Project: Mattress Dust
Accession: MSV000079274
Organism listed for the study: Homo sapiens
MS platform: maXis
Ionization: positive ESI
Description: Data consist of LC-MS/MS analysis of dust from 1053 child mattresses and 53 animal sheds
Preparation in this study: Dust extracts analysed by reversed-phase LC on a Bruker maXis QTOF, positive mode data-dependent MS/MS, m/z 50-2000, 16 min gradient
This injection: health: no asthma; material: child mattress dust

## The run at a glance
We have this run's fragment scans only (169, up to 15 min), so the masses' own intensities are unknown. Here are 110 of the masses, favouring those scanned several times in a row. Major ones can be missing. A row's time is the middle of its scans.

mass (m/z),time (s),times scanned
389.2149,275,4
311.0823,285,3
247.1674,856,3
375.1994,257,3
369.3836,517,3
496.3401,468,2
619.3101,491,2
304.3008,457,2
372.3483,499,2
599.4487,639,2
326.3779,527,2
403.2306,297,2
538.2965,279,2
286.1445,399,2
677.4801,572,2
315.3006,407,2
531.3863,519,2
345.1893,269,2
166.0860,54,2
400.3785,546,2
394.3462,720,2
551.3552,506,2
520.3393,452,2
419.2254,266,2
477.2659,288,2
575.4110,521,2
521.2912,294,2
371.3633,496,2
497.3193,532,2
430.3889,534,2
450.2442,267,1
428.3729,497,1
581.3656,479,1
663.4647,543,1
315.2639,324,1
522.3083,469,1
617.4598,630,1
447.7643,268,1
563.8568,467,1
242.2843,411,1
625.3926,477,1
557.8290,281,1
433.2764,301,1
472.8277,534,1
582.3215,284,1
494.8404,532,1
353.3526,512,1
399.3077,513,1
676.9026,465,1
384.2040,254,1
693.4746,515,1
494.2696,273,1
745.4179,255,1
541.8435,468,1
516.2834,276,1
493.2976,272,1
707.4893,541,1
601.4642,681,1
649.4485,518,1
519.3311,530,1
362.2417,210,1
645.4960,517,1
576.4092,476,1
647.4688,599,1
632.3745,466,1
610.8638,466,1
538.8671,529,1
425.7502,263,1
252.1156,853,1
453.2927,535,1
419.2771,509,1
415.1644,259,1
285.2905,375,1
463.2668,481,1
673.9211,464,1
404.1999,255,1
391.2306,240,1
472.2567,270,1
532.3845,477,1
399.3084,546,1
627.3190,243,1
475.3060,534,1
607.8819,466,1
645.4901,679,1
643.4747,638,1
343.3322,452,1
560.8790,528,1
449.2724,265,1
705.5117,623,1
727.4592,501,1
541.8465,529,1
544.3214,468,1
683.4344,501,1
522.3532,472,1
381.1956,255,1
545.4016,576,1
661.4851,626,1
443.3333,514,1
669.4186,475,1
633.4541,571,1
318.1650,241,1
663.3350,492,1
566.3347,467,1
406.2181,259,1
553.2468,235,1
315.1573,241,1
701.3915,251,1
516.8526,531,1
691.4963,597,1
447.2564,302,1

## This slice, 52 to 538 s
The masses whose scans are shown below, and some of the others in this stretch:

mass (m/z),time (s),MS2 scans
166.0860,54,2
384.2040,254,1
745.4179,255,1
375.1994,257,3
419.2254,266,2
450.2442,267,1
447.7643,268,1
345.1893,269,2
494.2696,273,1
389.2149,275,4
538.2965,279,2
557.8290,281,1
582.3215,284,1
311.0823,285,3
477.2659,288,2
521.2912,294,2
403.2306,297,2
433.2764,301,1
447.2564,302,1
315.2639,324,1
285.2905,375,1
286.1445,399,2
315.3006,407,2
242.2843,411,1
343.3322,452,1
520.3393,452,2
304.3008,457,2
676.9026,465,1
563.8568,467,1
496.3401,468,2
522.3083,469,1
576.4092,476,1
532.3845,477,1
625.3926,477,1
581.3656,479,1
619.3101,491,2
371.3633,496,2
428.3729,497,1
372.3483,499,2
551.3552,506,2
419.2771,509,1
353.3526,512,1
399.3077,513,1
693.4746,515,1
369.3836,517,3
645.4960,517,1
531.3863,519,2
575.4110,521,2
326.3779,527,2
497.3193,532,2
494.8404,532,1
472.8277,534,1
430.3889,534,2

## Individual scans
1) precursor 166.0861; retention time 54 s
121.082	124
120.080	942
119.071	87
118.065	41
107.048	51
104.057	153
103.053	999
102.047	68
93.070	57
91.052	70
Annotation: Tentatively Phenylalanine, NC(Cc1ccccc1)C(=O)O (C9H11NO2, [M+H]+).
Annotated peaks: m/z 93.070 C7H9+ (loss of C2H3NO2); m/z 103.053 C8H7+ (loss of CH5NO2); m/z 107.048 C7H7O+ (loss of C2H5NO); m/z 118.065 C8H8N+ (loss of CH4O2); m/z 120.080 C8H10N+ (loss of CH2O2)
Ranked candidates for C9H11NO2 [M+H]+: Phenylalanine, NC(Cc1ccccc1)C(=O)O (0.67); none of these (0.33)

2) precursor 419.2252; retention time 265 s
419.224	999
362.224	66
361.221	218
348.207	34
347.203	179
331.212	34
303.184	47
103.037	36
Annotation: Tentatively CCCCOCCOCCOCCOCCOCCOCCOCC(=O)O (C18H36O9, [M+Na]+).
Ranked candidates for C18H36O9 [M+Na]+: CCCCOCCOCCOCCOCCOCCOCCOCC(=O)O (0.67); none of these (0.33)

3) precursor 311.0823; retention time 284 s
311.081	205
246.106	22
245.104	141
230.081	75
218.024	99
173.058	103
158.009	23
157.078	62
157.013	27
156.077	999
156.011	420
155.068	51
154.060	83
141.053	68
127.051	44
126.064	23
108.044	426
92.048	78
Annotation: Likely Sulfadimethoxine, COc1cc(NS(=O)(=O)c2ccc(N)cc2)nc(OC)n1 (C12H14N4O4S, [M+H]+).
Annotated peaks: m/z 92.048 C6H6N+ (*c1ccc(N)cc1); m/z 108.044 C6H6NO+; m/z 127.051 C5H7N2O2+; m/z 154.060 C6H8N3O2+ (*Nc1cc(OC)nc(OC)n1); m/z 156.011 C6H6NO2S+ (*S(=O)(=O)c1ccc(N)cc1); m/z 156.077 C6H10N3O2+ (*Nc1cc(OC)nc(OC)n1); m/z 218.024 C6H8N3O4S+ (*S(=O)(=O)Nc1cc(OC)nc(OC)n1); m/z 245.104 C12H13N4O2+ (loss of H2O2S); m/z 311.081 C12H15N4O4S+ precursor
Ranked candidates for C12H14N4O4S [M+H]+: Sulfadimethoxine, COc1cc(NS(=O)(=O)c2ccc(N)cc2)nc(OC)n1 (0.78); sulphamoprine, COc1cc(OC)nc(NS(=O)(=O)c2ccc(N)cc2)n1 (0.09); Sulfadoxine, COc1ncnc(NS(=O)(=O)c2ccc(N)cc2)c1OC (0.05); none of these (0.08)

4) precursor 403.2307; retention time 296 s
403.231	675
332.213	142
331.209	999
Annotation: C18H36NaO8+; most likely C18H36O8 as [M+Na]+. No structure assigned.

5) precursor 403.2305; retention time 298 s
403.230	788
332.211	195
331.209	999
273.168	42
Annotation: C18H36NaO8+; most likely C18H36O8 as [M+Na]+. No structure assigned.

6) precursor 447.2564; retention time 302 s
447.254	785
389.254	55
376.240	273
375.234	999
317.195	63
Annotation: C20H40NaO9+; most likely C20H40O9 as [M+Na]+. No structure assigned. Class: Carboxylic acids and derivatives. This scan alone may not settle the call.
Ranked candidates for C20H40O9 [M+Na]+: CC(O)COC(C)COC(C)COC(C)COC(C)COC(C)COCC(=O)O (in silico) (0.12); CC(CO)OCC(C)OCC(C)OCC(C)OCC(C)OCC(C)OCC(=O)O (in silico) (0.04); none of these (0.84)

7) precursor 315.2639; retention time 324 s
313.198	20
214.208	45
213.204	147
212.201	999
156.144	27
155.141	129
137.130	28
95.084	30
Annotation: Tentatively 2-[3-(decanoylamino)propyl-dimethylazaniumyl]acetate, CCCCCCCCCC(=O)NCCC[N+](C)(C)CC(=O)[O-] (C17H34N2O3, [M+H]+).
Annotated peaks: m/z 155.141 C10H19O+; m/z 212.201 C13H26NO+
Ranked candidates for C17H34N2O3 [M+H]+: 2-[3-(decanoylamino)propyl-dimethylazaniumyl]acetate, CCCCCCCCCC(=O)NCCC[N+](C)(C)CC(=O)[O-] (0.53); none of these (0.47)

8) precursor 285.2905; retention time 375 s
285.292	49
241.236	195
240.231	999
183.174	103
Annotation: [M+H]+ of C17H36N2O; probably N-[3-(Dimethylamino)propyl]dodecanamide, CCCCCCCCCCCC(=O)NCCCN(C)C or a near isomer.
Annotated peaks: m/z 183.174 C12H23O+; m/z 240.231 C15H30NO+ (loss of C2H7N); m/z 285.292 C17H37N2O+ precursor

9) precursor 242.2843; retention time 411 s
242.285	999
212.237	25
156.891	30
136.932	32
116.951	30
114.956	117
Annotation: Ion formula probably C16H36N+.

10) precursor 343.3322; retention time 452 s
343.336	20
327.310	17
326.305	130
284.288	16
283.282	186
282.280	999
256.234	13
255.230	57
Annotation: C20H43N2O2+; most likely C20H42N2O2 as [M+H]+. No structure assigned.
Annotated peaks: m/z 255.230 C16H31O2+ (loss of C4H12N2); m/z 282.280 C18H36NO+ (loss of C2H7NO); m/z 326.305 C20H40NO2+ (loss of NH3); m/z 343.336 C20H43N2O2+ precursor

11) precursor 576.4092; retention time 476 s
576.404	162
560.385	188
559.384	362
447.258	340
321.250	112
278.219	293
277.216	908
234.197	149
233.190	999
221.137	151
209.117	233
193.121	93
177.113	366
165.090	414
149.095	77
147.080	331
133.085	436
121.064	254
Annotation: Tentatively Anapoe-X-114, CC(C)(C)CC(C)(C)c1ccc(OCCOCCOCCOCCOCCOCCOCCOCCO)cc1 (C30H54O9, [M+NH4]+).
Annotated peaks: m/z 121.064 C8H9O+; m/z 133.085 C6H13O3+; m/z 147.080 C10H11O+; m/z 149.095 C10H13O+; m/z 165.090 C10H13O2+; m/z 177.113 C8H17O4+; m/z 193.121 C12H17O2+; m/z 209.117 C12H17O3+; m/z 221.137 C10H21O5+; m/z 233.190 C16H25O+; m/z 277.216 C18H29O2+; m/z 447.258 C22H39O9+; m/z 559.384 C30H55O9+ (loss of NH3); m/z 560.385 C29H54NO9+ (loss of CH4); m/z 576.404 C30H58NO9+ precursor
Ranked candidates for C30H54O9 [M+NH4]+: Anapoe-X-114, CC(C)(C)CC(C)(C)c1ccc(OCCOCCOCCOCCOCCOCCOCCOCCO)cc1 (0.58); none of these (0.42)

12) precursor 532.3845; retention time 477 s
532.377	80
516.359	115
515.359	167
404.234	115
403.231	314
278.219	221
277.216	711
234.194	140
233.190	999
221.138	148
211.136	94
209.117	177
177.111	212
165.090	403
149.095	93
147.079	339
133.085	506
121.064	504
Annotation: Likely CC(C)(C)CC(C)(C)c1ccc(OCCOCCOCCOCCOCCOCCOCCO)cc1 (C28H50O8, [M+NH4]+).
Annotated peaks: m/z 121.064 C8H9O+; m/z 147.079 C10H11O+; m/z 149.095 C10H13O+; m/z 165.090 C10H13O2+; m/z 209.117 C12H17O3+; m/z 233.190 C16H25O+ (*CCOc1ccc(C(C)(C)CC(C)(C)C)cc1); m/z 277.216 C18H29O2+ (*CCOCCOc1ccc(C(C)(C)CC(C)(C)C)cc1); m/z 403.231 C20H35O8+ (*c1ccc(OCCOCCOCCOCCOCCOCCOCCO)cc1); m/z 515.359 C28H51O8+ (loss of NH3)
Ranked candidates for C28H50O8 [M+NH4]+: CC(C)(C)CC(C)(C)c1ccc(OCCOCCOCCOCCOCCOCCOCCO)cc1 (0.75); none of these (0.25)

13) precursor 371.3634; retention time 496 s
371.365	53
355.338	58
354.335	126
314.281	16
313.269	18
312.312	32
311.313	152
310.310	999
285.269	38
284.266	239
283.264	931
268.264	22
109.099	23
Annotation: C22H47N2O2+; most likely C22H46N2O2 as [M+H]+. No structure assigned.
Annotated peaks: m/z 283.264 C18H35O2+ (loss of C4H12N2); m/z 310.310 C20H40NO+ (loss of C2H7NO); m/z 354.335 C22H44NO2+ (loss of NH3); m/z 371.365 C22H47N2O2+ precursor

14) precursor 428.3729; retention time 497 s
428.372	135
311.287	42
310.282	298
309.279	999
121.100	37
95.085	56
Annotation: Tentatively CCCCCCCCC=CCCCCCCCC(=O)OCC[N+](C)(CCO)CCO or a related isomer (C25H50NO4, [M]+).
Annotated peaks: m/z 95.085 C7H11+; m/z 309.279 C20H37O2+; m/z 428.372 C25H50NO4+ precursor

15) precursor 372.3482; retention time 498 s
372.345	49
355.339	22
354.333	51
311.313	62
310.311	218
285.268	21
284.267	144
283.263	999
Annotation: C22H46NO3+; most likely C22H45NO3 as [M+H]+. No structure assigned.
Annotated peaks: m/z 283.263 C18H35O2+ (loss of C4H11NO); m/z 310.311 C20H40NO+ (loss of C2H6O2); m/z 354.333 C22H44NO2+ (loss of H2O); m/z 372.345 C22H46NO3+ precursor
Ranked candidates for C22H46NO3 [M]+: 2-hexadecanoyloxyethyl-(2-hydroxyethyl)-dimethylazanium, CCCCCCCCCCCCCCCC(=O)OCC[N+](C)(C)CCO (0.11); none of these (0.89)

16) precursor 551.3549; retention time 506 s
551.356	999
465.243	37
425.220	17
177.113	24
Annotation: Ion formula probably C31H51O8+. This scan alone may not settle the call.
Annotated peaks: m/z 425.220 C22H33O8+; m/z 465.243 C25H37O8+ (loss of C6H14); m/z 551.356 C31H51O8+ precursor

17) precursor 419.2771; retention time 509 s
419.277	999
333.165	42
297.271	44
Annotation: Ion formula probably C23H40NaO5+. Another ion of the same compound would help confirm this.

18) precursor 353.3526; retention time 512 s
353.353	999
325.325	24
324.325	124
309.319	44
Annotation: C22H45N2O+; most likely C22H44N2O as [M+H]+. No structure assigned. This scan alone may not settle the call.
Annotated peaks: m/z 324.325 C21H42NO+ (loss of CH3N); m/z 353.353 C22H45N2O+ precursor
Ranked candidates: 2-(2-heptadecyl-4,5-dihydroimidazol-1-yl)ethanol, CCCCCCCCCCCCCCCCCC1=NCCN1CCO as [M+H]+ (0.39); 2-[2-(15-methylhexadecyl)-4,5-dihydroimidazol-1-yl]ethanol, CC(C)CCCCCCCCCCCCCCC1=NCCN1CCO as [M+H]+ (0.07); CCCCCCCCCCCCCCCC1=NCC[N+]1(CC)CCO as [M]+ (0.03); none of these (0.51)

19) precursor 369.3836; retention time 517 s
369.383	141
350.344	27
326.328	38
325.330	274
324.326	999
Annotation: [M+H]+ of C23H48N2O; probably Stearamidopropyl dimethylamine, CCCCCCCCCCCCCCCCCC(=O)NCCCN(C)C or a near isomer.
Annotated peaks: m/z 324.326 C21H42NO+ (loss of C2H7N); m/z 369.383 C23H49N2O+ precursor

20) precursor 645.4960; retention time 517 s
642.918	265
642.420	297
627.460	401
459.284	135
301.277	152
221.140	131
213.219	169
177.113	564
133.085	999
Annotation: Formula candidates: C35H70N2O6P+, score 0.09. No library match.

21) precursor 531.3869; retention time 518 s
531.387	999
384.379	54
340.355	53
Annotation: Ion formula probably C27H56NaO8+. Another ion of the same compound would help confirm this.

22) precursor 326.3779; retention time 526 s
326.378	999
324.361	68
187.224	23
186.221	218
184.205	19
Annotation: [M]+ of C22H48N; probably Didecyl-dimethylammonium, CCCCCCCCCC[N+](C)(C)CCCCCCCCCC or a near isomer. Class: Organonitrogen compounds.
Annotated peaks: m/z 184.205 C12H26N+; m/z 186.221 C12H28N+; m/z 326.378 C22H48N+ precursor
Ranked candidates for C22H48N [M]+: Didecyl-dimethylammonium, CCCCCCCCCC[N+](C)(C)CCCCCCCCCC (0.47); none of these (0.53)

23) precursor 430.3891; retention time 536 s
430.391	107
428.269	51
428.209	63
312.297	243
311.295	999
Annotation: Tentatively bis(2-hydroxyethyl)-methyl-(2-octadecanoyloxyethyl)azanium, CCCCCCCCCCCCCCCCCC(=O)OCC[N+](C)(CCO)CCO or a related isomer (C25H52NO4, [M]+).
Annotated peaks: m/z 311.295 C20H39O2+; m/z 430.391 C25H52NO4+ precursor

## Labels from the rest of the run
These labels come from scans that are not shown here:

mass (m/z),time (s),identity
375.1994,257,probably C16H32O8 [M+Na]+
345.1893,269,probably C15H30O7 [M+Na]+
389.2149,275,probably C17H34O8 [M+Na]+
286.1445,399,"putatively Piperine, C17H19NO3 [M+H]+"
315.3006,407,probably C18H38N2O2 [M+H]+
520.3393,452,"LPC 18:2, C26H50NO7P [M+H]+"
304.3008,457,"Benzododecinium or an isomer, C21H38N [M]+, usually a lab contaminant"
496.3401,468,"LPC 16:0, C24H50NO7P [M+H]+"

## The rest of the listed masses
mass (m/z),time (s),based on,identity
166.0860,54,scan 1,"tentatively Phenylalanine, C9H11NO2 [M+H]+"
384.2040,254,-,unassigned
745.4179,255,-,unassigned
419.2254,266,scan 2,"tentatively CCCCOCCOCCOCCOCCOCCOCCOCC(=O)O, C18H36O9 [M+Na]+, usually a lab contaminant"
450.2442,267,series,"likely a PEG-type polymer or detergent, one of a series 44.026 Da apart in neutral mass"
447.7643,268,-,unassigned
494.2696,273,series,"likely a PEG-type polymer or detergent, one of a series 44.026 Da apart in neutral mass"
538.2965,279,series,"likely a PEG-type polymer or detergent, one of a series 44.026 Da apart in neutral mass"
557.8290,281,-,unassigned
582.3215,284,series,"likely a PEG-type polymer or detergent, one of a series 44.026 Da apart in neutral mass"
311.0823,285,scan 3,"likely Sulfadimethoxine, C12H14N4O4S [M+H]+, often an added standard"
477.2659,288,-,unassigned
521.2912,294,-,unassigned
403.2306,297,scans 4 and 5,probably C18H36O8 [M+Na]+
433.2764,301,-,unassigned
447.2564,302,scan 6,probably C20H40O9 [M+Na]+
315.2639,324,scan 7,"tentatively 2-[3-(decanoylamino)propyl-dimethylazaniumyl]acetate, C17H34N2O3 [M+H]+, usually a lab contaminant"
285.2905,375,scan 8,"likely N-[3-(Dimethylamino)propyl]dodecanamide or an isomer, C17H36N2O [M+H]+, usually a lab contaminant"
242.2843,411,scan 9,tentatively C16H36N+
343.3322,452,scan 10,probably C20H42N2O2 [M+H]+
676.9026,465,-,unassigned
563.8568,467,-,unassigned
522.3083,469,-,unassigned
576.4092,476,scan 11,"tentatively Anapoe-X-114, C30H54O9 [M+NH4]+, usually a lab contaminant"
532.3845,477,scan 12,"likely CC(C)(C)CC(C)(C)c1ccc(OCCOCCOCCOCCOCCOCCOCCO)cc1, C28H50O8 [M+NH4]+, usually a lab contaminant"
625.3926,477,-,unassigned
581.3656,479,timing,"probably [M+Na]+ of the molecule that gives 576.4092 (tentatively Anapoe-X-114), usually a lab contaminant"
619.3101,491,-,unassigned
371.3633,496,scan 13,probably C22H46N2O2 [M+H]+
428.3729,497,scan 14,"tentatively CCCCCCCCC=CCCCCCCCC(=O)OCC[N+](C)(CCO)CCO or an isomer, C25H50NO4 [M]+, usually a lab contaminant"
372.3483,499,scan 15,probably C22H45NO3 [M+H]+
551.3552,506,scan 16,tentatively C31H51O8+
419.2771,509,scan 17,tentatively C23H40NaO5+
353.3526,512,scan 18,probably C22H44N2O [M+H]+
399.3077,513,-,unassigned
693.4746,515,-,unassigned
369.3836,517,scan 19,"likely Stearamidopropyl dimethylamine or an isomer, C23H48N2O [M+H]+, usually a lab contaminant"
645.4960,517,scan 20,unassigned
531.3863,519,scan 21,tentatively C27H56NaO8+
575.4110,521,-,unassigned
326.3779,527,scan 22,"likely Didecyl-dimethylammonium or an isomer, C22H48N [M]+, usually a lab contaminant"
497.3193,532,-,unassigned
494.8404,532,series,"likely a PEG-type polymer or detergent, one of a series 44.026 Da apart in neutral mass"
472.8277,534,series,"likely a PEG-type polymer or detergent, one of a series 44.026 Da apart in neutral mass"
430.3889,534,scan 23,"tentatively bis(2-hydroxyethyl)-methyl-(2-octadecanoyloxyethyl)azanium or an isomer, C25H52NO4 [M]+, usually a lab contaminant"

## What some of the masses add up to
- At 476 s, 2 masses probably come from one molecule, tentatively Anapoe-X-114 (C30H54O9), usually a lab contaminant: 576.4092 [M+NH4]+ and 581.3656 [M+Na]+.